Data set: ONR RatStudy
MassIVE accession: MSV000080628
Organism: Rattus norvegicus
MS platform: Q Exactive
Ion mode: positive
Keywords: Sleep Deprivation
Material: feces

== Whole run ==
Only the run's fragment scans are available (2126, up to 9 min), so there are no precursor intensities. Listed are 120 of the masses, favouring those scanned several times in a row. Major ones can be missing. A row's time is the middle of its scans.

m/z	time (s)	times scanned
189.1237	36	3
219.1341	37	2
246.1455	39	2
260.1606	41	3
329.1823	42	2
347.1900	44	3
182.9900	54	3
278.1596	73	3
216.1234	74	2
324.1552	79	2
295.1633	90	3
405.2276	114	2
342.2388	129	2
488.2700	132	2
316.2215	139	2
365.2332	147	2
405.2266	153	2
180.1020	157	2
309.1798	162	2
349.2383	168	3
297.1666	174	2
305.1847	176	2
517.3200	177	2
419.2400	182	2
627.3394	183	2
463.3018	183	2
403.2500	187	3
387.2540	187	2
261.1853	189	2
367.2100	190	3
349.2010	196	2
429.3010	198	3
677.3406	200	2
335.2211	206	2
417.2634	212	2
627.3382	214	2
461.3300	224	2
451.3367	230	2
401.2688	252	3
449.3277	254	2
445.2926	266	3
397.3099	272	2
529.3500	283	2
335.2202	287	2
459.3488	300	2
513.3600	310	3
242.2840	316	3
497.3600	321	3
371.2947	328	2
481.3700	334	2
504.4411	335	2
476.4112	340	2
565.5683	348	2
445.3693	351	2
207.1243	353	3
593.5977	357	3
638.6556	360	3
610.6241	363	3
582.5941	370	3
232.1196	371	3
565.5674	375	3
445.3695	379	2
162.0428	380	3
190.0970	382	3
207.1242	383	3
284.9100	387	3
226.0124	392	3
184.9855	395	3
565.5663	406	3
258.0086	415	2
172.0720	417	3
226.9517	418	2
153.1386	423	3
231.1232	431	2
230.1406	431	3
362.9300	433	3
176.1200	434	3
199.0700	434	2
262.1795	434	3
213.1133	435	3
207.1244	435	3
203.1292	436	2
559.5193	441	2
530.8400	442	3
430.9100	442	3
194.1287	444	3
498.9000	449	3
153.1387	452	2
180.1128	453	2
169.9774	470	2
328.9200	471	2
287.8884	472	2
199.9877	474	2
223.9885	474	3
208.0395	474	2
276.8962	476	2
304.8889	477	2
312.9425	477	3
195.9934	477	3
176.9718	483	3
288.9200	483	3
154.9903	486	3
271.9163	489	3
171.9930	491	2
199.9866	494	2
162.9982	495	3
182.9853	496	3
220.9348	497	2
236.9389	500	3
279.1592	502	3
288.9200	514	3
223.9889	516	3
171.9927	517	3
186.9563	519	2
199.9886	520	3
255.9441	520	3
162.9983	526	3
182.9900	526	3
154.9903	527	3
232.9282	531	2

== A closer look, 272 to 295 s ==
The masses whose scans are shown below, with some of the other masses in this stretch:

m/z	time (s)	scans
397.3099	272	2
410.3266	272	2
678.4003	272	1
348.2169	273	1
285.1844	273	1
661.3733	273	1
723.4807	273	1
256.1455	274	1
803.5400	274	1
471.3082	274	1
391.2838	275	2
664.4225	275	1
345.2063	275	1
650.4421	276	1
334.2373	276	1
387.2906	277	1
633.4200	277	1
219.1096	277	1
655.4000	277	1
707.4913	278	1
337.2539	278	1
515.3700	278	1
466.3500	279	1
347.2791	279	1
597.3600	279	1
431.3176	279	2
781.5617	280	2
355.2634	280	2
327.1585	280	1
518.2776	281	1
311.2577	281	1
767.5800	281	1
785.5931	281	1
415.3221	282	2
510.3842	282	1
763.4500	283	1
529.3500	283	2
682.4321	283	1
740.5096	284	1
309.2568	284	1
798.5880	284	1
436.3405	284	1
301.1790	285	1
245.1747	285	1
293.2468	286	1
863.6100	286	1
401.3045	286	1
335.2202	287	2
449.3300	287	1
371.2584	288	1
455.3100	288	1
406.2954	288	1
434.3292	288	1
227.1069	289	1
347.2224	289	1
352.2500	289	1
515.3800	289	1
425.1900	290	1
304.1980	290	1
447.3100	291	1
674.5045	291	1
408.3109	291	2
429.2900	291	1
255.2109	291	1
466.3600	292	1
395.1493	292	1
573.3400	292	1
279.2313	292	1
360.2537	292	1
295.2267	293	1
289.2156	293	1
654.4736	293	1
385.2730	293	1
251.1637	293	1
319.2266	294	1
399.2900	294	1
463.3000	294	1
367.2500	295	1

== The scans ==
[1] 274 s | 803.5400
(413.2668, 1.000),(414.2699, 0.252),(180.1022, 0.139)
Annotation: The ion is C48H76NaO8+. Class: Steroids and steroid derivatives.

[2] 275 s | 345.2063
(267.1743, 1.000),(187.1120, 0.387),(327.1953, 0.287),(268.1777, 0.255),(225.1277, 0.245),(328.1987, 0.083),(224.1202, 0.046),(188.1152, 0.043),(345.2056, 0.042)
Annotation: C21H29O4+; most likely C21H28O4 as [M+H]+. No structure assigned. Class: Prenol lipids.
Candidates for C21H28O4 [M+H]+, with the chance of each: COC(=O)C1(C)CCCC2(C)c3ccc(C(C)C)cc3C(=O)C(O)C12: 14%; Methyl 15-hydroxy-7-oxodehydroabietate, COC(=O)C1(C)CCCC2(C)c3ccc(C(C)(C)O)cc3C(=O)CC12: 6%; something else: 80%
Annotated peaks: 345.2056: C21H29O4+ precursor; 327.1953: C21H27O3+; 267.1743: C19H23O+; 225.1277: C16H17O+; 187.1120: C13H15O+

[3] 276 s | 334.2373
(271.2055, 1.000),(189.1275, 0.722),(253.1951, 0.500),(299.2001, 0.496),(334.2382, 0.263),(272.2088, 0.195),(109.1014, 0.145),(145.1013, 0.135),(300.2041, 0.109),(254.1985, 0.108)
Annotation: The ion is C20H32NO3+.
Annotated peaks: 334.2382: C20H32NO3+ precursor; 299.2001: C20H27O2+; 271.2055: C19H27O+; 253.1951: C19H25+; 189.1275: C13H17O+; 145.1013: C11H13+; 109.1014: C8H13+

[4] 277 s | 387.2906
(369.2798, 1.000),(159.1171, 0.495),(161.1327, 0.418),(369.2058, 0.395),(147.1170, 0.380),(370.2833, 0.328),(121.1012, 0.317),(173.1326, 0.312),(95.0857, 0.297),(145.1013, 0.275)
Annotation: The ion is C25H39O3+.
Annotated peaks: 369.2798: C25H37O2+; 173.1326: C13H17+; 161.1327: C12H17+; 159.1171: C12H15+; 147.1170: C11H15+; 145.1013: C11H13+; 121.1012: C9H13+; 95.0857: C7H11+

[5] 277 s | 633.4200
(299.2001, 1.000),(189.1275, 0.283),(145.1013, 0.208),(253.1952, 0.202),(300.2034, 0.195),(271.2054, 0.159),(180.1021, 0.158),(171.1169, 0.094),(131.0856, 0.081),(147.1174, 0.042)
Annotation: Ion formula probably C40H57O6+. Another ion of the same compound would help confirm this.
Annotated peaks: 299.2001: C20H27O2+; 271.2054: C19H27O+; 253.1952: C19H25+; 189.1275: C13H17O+; 171.1169: C13H15+; 147.1174: C11H15+; 145.1013: C11H13+; 131.0856: C10H11+

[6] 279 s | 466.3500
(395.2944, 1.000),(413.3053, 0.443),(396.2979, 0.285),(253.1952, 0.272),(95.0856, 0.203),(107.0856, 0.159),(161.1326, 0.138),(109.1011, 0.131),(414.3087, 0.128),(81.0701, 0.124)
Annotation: Level 3: related to the [M+NH4]+ ion of trihydroxycholestanoic acid, CC(CCCC(C)C1CCC2C3C(O)CC4CC(O)CCC4(C)C3CC(O)C12C)C(=O)O, with -H2 (-2.0157 Da). Formula C27H44O5, [M+NH4]+. Treat the relationship as a lead only.
Annotated peaks: 413.3053: C27H41O3+; 395.2944: C27H39O2+; 253.1952: C19H25+; 161.1326: C12H17+; 109.1011: C8H13+; 107.0856: C8H11+; 95.0856: C7H11+; 81.0701: C6H9+

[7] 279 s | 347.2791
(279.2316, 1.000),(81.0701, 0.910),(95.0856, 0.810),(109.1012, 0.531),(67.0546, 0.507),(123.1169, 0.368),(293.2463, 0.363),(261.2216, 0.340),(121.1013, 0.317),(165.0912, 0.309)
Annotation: C19H39O5+; most likely C19H38O5 as [M+H]+. No structure assigned. Class: Fatty Acyls.
Annotated peaks: 293.2463: C19H33O2+; 279.2316: C18H31O2+; 261.2216: C18H29O+; 165.0912: C10H13O2+; 123.1169: C9H15+; 121.1013: C9H13+; 109.1012: C8H13+; 95.0856: C7H11+; 81.0701: C6H9+; 67.0546: C5H7+

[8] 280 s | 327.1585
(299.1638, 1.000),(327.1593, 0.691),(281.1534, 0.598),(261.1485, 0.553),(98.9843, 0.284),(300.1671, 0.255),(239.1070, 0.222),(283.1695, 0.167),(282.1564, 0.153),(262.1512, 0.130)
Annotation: Ion formula probably C20H23O4+.
Annotated peaks: 327.1593: C20H23O4+ precursor; 299.1638: C19H23O3+; 283.1695: C19H23O2+; 281.1534: C19H21O2+; 261.1485: C16H21O3+; 239.1070: C16H15O2+

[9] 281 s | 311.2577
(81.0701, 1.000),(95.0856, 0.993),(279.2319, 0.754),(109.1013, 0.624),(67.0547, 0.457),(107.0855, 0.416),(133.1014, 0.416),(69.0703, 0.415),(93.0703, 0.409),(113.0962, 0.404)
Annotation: Appears at about the same time as scan 7, and together they fit one molecule, C19H38O5, as [M+H]+ there and [M+H-2H2O]+ here. The ion is then C19H35O3+.
Annotated peaks: 279.2319: C18H31O2+; 133.1014: C10H13+; 113.0962: C7H13O+; 109.1013: C8H13+; 107.0855: C8H11+; 95.0856: C7H11+; 93.0703: C7H9+; 81.0701: C6H9+; 69.0703: C5H9+; 67.0547: C5H7+

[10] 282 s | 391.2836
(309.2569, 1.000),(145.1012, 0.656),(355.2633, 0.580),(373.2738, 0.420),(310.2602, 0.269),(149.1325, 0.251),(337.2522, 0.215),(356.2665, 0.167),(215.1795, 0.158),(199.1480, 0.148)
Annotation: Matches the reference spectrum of 12-Ketolithocholic acid. Formula C24H38O4, ion [M+H]+, structure CC(CCC(=O)O)C1CCC2C3CCC4CC(O)CCC4(C)C3CC(=O)C12C.
Annotated peaks: 373.2738: C24H37O3+; 355.2633: C24H35O2+; 337.2522: C24H33O+; 309.2569: C23H33+; 215.1795: C16H23+; 199.1480: C15H19+; 149.1325: C11H17+; 145.1012: C11H13+

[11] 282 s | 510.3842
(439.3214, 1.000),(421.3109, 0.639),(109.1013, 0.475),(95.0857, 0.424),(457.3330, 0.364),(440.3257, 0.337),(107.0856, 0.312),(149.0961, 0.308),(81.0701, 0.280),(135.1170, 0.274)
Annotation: By mass alone: 135.1170 C10H15+, 109.1013 C8H13+, 107.0856 C8H11+, 95.0857 C7H11+, 81.0701 C6H9+. Formula: undetermined. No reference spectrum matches.

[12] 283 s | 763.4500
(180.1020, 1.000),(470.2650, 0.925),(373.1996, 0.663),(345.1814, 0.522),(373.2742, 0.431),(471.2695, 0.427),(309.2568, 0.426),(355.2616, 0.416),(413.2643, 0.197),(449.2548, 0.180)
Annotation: Formula: undetermined. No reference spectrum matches.

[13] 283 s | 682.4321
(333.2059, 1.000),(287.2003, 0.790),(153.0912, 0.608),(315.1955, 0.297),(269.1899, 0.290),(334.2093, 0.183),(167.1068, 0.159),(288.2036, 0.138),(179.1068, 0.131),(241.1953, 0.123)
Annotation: Formula: undetermined. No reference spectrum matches.

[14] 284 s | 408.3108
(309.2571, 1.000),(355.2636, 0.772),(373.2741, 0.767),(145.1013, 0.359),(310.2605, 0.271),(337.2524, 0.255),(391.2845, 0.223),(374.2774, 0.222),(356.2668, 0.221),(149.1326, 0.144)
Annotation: Tentative: 12-Ketolithocholic acid (C24H38O4, [M+NH4]+), CC(CCC(=O)O)C1CCC2C3CCC4CC(O)CCC4(C)C3CC(=O)C12C, or a close isomer.
Annotated peaks: 391.2845: C24H39O4+; 373.2741: C24H37O3+; 355.2636: C24H35O2+; 337.2524: C24H33O+; 309.2571: C23H33+; 149.1326: C11H17+; 145.1013: C11H13+

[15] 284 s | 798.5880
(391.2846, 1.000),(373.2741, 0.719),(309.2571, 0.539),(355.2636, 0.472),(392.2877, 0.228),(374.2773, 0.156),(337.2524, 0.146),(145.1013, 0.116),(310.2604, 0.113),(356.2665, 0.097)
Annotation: [2M+NH4]+ of C24H38O4; probably 12-Ketolithocholic acid, CC(CCC(=O)O)C1CCC2C3CCC4CC(O)CCC4(C)C3CC(=O)C12C or a near isomer. Another ion of the same compound would help confirm this.
Annotated peaks: 391.2846: C24H39O4+; 373.2741: C24H37O3+; 355.2636: C24H35O2+; 337.2524: C24H33O+; 309.2571: C23H33+; 145.1013: C11H13+

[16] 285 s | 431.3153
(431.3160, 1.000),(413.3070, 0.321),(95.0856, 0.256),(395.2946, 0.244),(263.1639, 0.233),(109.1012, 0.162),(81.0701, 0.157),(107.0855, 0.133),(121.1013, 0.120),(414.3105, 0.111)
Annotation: The ion is C27H43O4+.
Annotated peaks: 431.3160: C27H43O4+ precursor; 413.3070: C27H41O3+; 395.2946: C27H39O2+; 263.1639: C16H23O3+; 121.1013: C9H13+; 109.1012: C8H13+; 107.0855: C8H11+; 95.0856: C7H11+; 81.0701: C6H9+

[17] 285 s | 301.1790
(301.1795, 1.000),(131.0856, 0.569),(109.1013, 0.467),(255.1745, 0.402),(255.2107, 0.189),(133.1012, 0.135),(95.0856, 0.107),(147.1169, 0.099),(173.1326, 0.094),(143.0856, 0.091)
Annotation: C19H25O3+; most likely C19H24O3 as [M+H]+. No structure assigned.
Candidates for C19H24O3 [M+H]+, with the chance of each: Angustanoic acid G, CC(=O)c1ccc2c(c1)CCC1C(C)(C(=O)O)CCCC21C: 49%; something else: 51%
Annotated peaks: 301.1795: C19H25O3+ precursor; 255.1745: C18H23O+; 173.1326: C13H17+; 147.1169: C11H15+; 143.0856: C11H11+; 133.1012: C10H13+; 131.0856: C10H11+; 109.1013: C8H13+; 95.0856: C7H11+

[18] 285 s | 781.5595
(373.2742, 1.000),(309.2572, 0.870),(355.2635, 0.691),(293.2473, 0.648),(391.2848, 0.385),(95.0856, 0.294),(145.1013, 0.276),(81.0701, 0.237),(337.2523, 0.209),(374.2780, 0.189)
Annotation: Appears at about the same time as scan 15, and the two masses fit one molecule, C24H38O4, as [2M+NH4]+ there and [2M+H]+ here. The ion is then C48H77O8+.
Annotated peaks: 391.2848: C24H39O4+; 373.2742: C24H37O3+; 355.2635: C24H35O2+; 337.2523: C24H33O+; 309.2572: C23H33+; 293.2473: C19H33O2+; 145.1013: C11H13+; 95.0856: C7H11+; 81.0701: C6H9+

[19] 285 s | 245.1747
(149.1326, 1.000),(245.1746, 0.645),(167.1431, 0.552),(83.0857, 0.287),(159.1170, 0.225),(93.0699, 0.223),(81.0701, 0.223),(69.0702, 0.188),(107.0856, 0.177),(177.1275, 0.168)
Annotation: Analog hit: Dodecanedioic acid | O=C(O)CCCCCCCCCCC(=O)O | [M+H]+ | delta +14.0157 | +CH2. Ion C13H25O4+, neutral C13H24O4. Likely change: one more CH2 (methylated form or homolog).
Annotated peaks: 245.1746: C13H25O4+ precursor; 177.1275: C12H17O+; 167.1431: C11H19O+; 159.1170: C12H15+; 149.1326: C11H17+; 107.0856: C8H11+; 93.0699: C7H9+; 83.0857: C6H11+; 81.0701: C6H9+; 69.0702: C5H9+

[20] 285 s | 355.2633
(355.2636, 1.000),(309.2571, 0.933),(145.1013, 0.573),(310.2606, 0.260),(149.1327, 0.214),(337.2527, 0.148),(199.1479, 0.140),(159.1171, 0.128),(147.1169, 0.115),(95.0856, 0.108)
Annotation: Appears at about the same time as scan 15, and together they fit one molecule, C24H38O4, as [2M+NH4]+ there and [M+H-2H2O]+ here. So this ion is probably C24H35O2+.
Annotated peaks: 355.2636: C24H35O2+ precursor; 337.2527: C24H33O+; 309.2571: C23H33+; 199.1479: C15H19+; 159.1171: C12H15+; 149.1327: C11H17+; 147.1169: C11H15+; 145.1013: C11H13+; 95.0856: C7H11+

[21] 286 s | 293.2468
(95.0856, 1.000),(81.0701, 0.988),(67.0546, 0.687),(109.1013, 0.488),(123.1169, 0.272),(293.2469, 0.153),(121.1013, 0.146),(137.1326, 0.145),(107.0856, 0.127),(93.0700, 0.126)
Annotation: The ion is C19H33O2+.
Annotated peaks: 293.2469: C19H33O2+ precursor; 137.1326: C10H17+; 123.1169: C9H15+; 121.1013: C9H13+; 109.1013: C8H13+; 107.0856: C8H11+; 95.0856: C7H11+; 93.0700: C7H9+; 81.0701: C6H9+; 67.0546: C5H7+

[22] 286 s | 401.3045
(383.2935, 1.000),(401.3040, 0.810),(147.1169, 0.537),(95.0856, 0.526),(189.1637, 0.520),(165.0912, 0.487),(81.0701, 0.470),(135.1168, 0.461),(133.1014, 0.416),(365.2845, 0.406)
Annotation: The ion is C26H41O3+.
Annotated peaks: 401.3040: C26H41O3+ precursor; 383.2935: C26H39O2+; 365.2845: C26H37O+; 189.1637: C14H21+; 165.0912: C10H13O2+; 147.1169: C11H15+; 135.1168: C10H15+; 133.1014: C10H13+; 95.0856: C7H11+; 81.0701: C6H9+

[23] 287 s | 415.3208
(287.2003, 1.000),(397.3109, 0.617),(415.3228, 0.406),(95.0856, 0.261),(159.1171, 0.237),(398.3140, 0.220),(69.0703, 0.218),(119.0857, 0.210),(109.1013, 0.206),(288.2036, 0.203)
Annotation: The ion is C27H43O3+.
Annotated peaks: 415.3228: C27H43O3+ precursor; 397.3109: C27H41O2+; 287.2003: C19H27O2+; 159.1171: C12H15+; 119.0857: C9H11+; 109.1013: C8H13+; 95.0856: C7H11+; 69.0703: C5H9+

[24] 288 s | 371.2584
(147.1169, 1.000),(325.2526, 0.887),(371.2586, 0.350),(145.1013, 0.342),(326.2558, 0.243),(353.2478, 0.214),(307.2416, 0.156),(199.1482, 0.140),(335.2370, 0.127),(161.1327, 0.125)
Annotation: The ion is C24H35O3+.
Annotated peaks: 371.2586: C24H35O3+ precursor; 353.2478: C24H33O2+; 335.2370: C24H31O+; 325.2526: C23H33O+; 307.2416: C23H31+; 199.1482: C15H19+; 161.1327: C12H17+; 147.1169: C11H15+; 145.1013: C11H13+

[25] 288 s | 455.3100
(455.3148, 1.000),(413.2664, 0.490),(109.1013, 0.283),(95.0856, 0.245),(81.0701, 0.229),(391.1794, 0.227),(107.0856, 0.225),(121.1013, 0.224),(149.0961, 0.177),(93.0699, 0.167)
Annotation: Ion formula probably C27H44NaO4+. Another ion of the same compound would help confirm this.
Annotated peaks: 455.3148: C27H44NaO4+ precursor; 413.2664: C24H38NaO4+; 149.0961: C10H13O+; 121.1013: C9H13+; 109.1013: C8H13+; 107.0856: C8H11+; 95.0856: C7H11+; 93.0699: C7H9+; 81.0701: C6H9+

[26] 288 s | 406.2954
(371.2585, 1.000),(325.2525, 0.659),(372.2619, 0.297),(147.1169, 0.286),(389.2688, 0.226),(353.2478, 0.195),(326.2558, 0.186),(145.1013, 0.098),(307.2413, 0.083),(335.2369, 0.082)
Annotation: C24H40NO4+; most likely C24H36O4 as [M+NH4]+. No structure assigned.
Candidates for C24H36O4 [M+NH4]+, with the chance of each: 3,12-Diketocholanic acid, CC(CCC(=O)O)C1CCC2C3CCC4CC(=O)CCC4(C)C3CC(=O)C12C: 45%; 3,7-Diketocholanic acid, CC(CCC(=O)O)C1CCC2C3C(=O)CC4CC(=O)CCC4(C)C3CCC12C: 7%; something else: 48%
Annotated peaks: 389.2688: C24H37O4+; 371.2585: C24H35O3+; 353.2478: C24H33O2+; 335.2369: C24H31O+; 325.2525: C23H33O+; 307.2413: C23H31+; 147.1169: C11H15+; 145.1013: C11H13+

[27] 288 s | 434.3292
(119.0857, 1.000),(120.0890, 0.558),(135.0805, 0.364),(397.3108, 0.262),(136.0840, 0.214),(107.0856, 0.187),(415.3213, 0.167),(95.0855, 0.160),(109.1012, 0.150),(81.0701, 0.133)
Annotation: The ion is C26H44NO4+.
Annotated peaks: 135.0805: C9H11O+; 119.0857: C9H11+; 109.1012: C8H13+; 107.0856: C8H11+; 95.0855: C7H11+; 81.0701: C6H9+

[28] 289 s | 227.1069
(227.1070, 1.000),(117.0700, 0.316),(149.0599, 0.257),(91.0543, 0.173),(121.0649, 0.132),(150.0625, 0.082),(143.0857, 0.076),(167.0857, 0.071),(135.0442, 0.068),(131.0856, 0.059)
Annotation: The ion is C15H15O2+.
Annotated peaks: 227.1070: C15H15O2+ precursor; 167.0857: C13H11+; 149.0599: C9H9O2+; 143.0857: C11H11+; 135.0442: C8H7O2+; 131.0856: C10H11+; 121.0649: C8H9O+; 117.0700: C9H9+; 91.0543: C7H7+

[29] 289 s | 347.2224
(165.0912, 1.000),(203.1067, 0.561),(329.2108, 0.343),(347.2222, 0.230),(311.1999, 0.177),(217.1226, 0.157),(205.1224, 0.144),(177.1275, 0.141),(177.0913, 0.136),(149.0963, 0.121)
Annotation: C21H31O4+; most likely C21H30O4 as [M+H]+. No structure assigned.
Candidates for C21H30O4 [M+H]+, with the chance of each: Cc1c(C)c2c(c(C)c1O)C=CC(C)(CCCC(C)CCC(=O)O)O2 (in silico): 13%; something else: 87%
Annotated peaks: 347.2222: C21H31O4+ precursor; 329.2108: C21H29O3+; 311.1999: C21H27O2+; 217.1226: C14H17O2+; 205.1224: C13H17O2+; 203.1067: C13H15O2+; 177.1275: C12H17O+; 177.0913: C11H13O2+; 165.0912: C10H13O2+; 149.0963: C10H13O+

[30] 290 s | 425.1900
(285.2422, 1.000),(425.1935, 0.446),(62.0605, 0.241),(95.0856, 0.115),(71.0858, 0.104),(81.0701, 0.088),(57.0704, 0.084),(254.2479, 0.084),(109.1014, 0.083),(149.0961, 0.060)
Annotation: By mass alone: 109.1014 C8H13+, 95.0856 C7H11+, 81.0701 C6H9+, 71.0858 C5H11+, 62.0605 C2H8NO+, 57.0704 C4H9+. Formula: undetermined. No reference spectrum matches.

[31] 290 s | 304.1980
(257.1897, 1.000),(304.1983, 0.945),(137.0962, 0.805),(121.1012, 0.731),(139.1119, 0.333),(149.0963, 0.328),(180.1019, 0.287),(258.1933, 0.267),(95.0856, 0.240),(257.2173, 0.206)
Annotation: Ion formula probably C19H27O3+. What was isolated is the M+1 isotope of that ion.

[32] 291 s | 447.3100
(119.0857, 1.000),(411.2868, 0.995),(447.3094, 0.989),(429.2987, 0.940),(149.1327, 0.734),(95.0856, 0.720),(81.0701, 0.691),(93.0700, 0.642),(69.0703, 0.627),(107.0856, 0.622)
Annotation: The ion is C27H43O5+.
Annotated peaks: 447.3094: C27H43O5+ precursor; 429.2987: C27H41O4+; 411.2868: C27H39O3+; 149.1327: C11H17+; 119.0857: C9H11+; 107.0856: C8H11+; 95.0856: C7H11+; 93.0700: C7H9+; 81.0701: C6H9+; 69.0703: C5H9+

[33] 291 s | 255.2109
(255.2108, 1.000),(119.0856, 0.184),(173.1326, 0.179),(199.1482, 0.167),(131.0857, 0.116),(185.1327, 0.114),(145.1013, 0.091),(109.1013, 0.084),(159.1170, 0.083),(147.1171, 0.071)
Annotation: The ion is C19H27+.
Candidates for C19H28O [M+H-H2O]+, with the chance of each: 18-Norabieta-8,11,13-trien-4-ol, CC(C)c1ccc2c(c1)CCC1C(C)(O)CCCC21C: 10%; something else: 90%
Annotated peaks: 255.2108: C19H27+ precursor; 199.1482: C15H19+; 185.1327: C14H17+; 173.1326: C13H17+; 159.1170: C12H15+; 147.1171: C11H15+; 145.1013: C11H13+; 131.0857: C10H11+; 119.0856: C9H11+; 109.1013: C8H13+

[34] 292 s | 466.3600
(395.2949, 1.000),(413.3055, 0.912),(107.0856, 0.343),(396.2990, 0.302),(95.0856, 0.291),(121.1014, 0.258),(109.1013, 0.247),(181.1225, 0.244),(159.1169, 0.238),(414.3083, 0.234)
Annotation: By mass alone: 159.1169 C12H15+, 121.1014 C9H13+, 109.1013 C8H13+, 107.0856 C8H11+, 95.0856 C7H11+. Formula: undetermined. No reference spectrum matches.

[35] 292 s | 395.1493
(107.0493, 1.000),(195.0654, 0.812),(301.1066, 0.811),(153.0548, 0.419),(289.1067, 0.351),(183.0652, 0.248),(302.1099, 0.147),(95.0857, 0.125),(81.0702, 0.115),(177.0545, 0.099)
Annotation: C23H23O6+; most likely C23H22O6 as [M+H]+. No structure assigned.
Candidates for C23H22O6 [M+H]+, with the chance of each: COc1cc(O)c(Cc2ccccc2O)c(O)c1C(=O)CCc1ccc(O)cc1: 47%; something else: 53%
Annotated peaks: 301.1066: C17H17O5+; 289.1067: C16H17O5+; 195.0654: C10H11O4+; 183.0652: C9H11O4+; 177.0545: C10H9O3+; 153.0548: C8H9O3+; 107.0493: C7H7O+; 95.0857: C7H11+; 81.0702: C6H9+

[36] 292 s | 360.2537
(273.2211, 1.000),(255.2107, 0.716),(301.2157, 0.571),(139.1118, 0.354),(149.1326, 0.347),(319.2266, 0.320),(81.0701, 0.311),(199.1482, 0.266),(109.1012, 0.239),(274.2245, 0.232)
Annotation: The ion is C22H34NO3+.
Annotated peaks: 319.2266: C20H31O3+; 301.2157: C20H29O2+; 273.2211: C19H29O+; 255.2107: C19H27+; 199.1482: C15H19+; 149.1326: C11H17+; 139.1118: C9H15O+; 109.1012: C8H13+; 81.0701: C6H9+

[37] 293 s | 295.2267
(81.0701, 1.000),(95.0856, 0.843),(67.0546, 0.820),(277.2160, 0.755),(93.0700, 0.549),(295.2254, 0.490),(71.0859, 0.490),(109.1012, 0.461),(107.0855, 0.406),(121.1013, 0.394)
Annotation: The ion is C18H31O3+.
Annotated peaks: 295.2254: C18H31O3+ precursor; 277.2160: C18H29O2+; 121.1013: C9H13+; 109.1012: C8H13+; 107.0855: C8H11+; 95.0856: C7H11+; 93.0700: C7H9+; 81.0701: C6H9+; 71.0859: C5H11+; 67.0546: C5H7+

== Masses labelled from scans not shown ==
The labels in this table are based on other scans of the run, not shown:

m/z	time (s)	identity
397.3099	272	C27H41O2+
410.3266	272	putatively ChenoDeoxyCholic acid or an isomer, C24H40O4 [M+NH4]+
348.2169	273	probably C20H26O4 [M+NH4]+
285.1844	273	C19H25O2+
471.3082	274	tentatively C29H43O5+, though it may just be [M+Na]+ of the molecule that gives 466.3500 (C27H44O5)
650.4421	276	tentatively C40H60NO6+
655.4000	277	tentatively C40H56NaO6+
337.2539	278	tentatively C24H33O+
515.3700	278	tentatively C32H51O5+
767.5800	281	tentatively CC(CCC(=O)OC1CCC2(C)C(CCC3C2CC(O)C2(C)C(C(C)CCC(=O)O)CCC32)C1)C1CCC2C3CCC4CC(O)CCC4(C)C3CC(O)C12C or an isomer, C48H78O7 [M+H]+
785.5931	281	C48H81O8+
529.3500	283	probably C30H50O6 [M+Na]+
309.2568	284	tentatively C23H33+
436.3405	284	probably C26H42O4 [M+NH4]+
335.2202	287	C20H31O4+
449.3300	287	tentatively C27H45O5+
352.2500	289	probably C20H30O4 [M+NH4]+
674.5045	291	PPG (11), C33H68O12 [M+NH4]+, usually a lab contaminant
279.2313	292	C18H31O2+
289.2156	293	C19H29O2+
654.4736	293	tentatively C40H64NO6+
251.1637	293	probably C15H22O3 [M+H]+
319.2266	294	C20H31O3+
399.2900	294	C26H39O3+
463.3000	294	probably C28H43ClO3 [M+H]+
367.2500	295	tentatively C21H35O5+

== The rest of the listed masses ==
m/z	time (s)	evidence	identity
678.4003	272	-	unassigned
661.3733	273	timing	probably [2M+H]+ of the molecule that gives 348.2169 (C20H26O4)
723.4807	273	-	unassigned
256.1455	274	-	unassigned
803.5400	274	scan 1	C48H76NaO8+
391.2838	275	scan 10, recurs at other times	putatively 12-Ketolithocholic acid, C24H38O4 [M+H]+ (perhaps background, or a peak's tail)
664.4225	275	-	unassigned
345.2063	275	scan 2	probably C21H28O4 [M+H]+
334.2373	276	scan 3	C20H32NO3+
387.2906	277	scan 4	C25H39O3+
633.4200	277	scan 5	tentatively C40H57O6+
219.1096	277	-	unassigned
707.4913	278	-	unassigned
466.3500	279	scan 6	probably C27H44O5 [M+NH4]+
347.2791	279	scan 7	probably C19H38O5 [M+H]+
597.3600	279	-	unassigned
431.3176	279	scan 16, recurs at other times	C27H43O4+ (perhaps background, or a peak's tail)
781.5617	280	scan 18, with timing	probably [2M+H]+ of the molecule that gives 798.5880 (likely 12-Ketolithocholic acid or an isomer)
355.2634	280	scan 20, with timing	probably [M+H-2H2O]+ of the molecule that gives 798.5880 (likely 12-Ketolithocholic acid or an isomer)
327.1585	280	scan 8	tentatively C20H23O4+
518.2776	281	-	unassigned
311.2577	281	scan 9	probably C19H34O3 [M+H]+
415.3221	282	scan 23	C27H43O3+
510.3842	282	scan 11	unassigned
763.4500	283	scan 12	unassigned
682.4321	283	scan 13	unassigned
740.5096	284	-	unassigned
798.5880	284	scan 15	likely 12-Ketolithocholic acid or an isomer, C24H38O4 [2M+NH4]+
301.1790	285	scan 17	probably C19H24O3 [M+H]+
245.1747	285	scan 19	probably C13H24O4 [M+H]+
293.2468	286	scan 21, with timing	probably [M+H-H2O]+ of the molecule that gives 311.2577 (C19H34O3)
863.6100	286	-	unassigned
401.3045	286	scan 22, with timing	probably [M+H-H2O]+ of the molecule that gives 436.3405 (C26H42O4)
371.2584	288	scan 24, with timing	probably [M+H-H2O]+ of the molecule that gives 406.2954 (C24H36O4)
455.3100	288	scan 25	tentatively C27H44NaO4+
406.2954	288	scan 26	probably C24H36O4 [M+NH4]+
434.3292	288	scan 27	C26H44NO4+
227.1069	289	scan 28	C15H15O2+
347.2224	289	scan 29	probably C21H30O4 [M+H]+
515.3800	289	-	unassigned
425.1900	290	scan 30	unassigned
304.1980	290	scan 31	perhaps an isotope peak of C19H27O3+
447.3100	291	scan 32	C27H43O5+
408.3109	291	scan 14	tentatively 12-Ketolithocholic acid or an isomer, C24H38O4 [M+NH4]+
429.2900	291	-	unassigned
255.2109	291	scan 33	C19H27+
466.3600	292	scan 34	unassigned
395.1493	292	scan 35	probably C23H22O6 [M+H]+
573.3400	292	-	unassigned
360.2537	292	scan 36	C22H34NO3+
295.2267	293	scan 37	C18H31O3+
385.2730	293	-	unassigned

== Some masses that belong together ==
- At 273 s, 2 masses probably come from one molecule, C20H26O4: 348.2169 [M+NH4]+ and 661.3733 [2M+H]+.
- At 281 s, 2 masses probably come from one molecule, C19H34O3: 311.2577 [M+H]+ and 293.2468 [M+H-H2O]+.
- At 284 s, 3 masses probably come from one molecule, likely 12-Ketolithocholic acid or an isomer (C24H38O4): 798.5880 [2M+NH4]+, 355.2634 [M+H-2H2O]+ and 781.5617 [2M+H]+.
- At 284 s, 2 masses probably come from one molecule, C26H42O4: 436.3405 [M+NH4]+ and 401.3045 [M+H-H2O]+.
- At 288 s, 2 masses probably come from one molecule, C24H36O4: 406.2954 [M+NH4]+ and 371.2584 [M+H-H2O]+.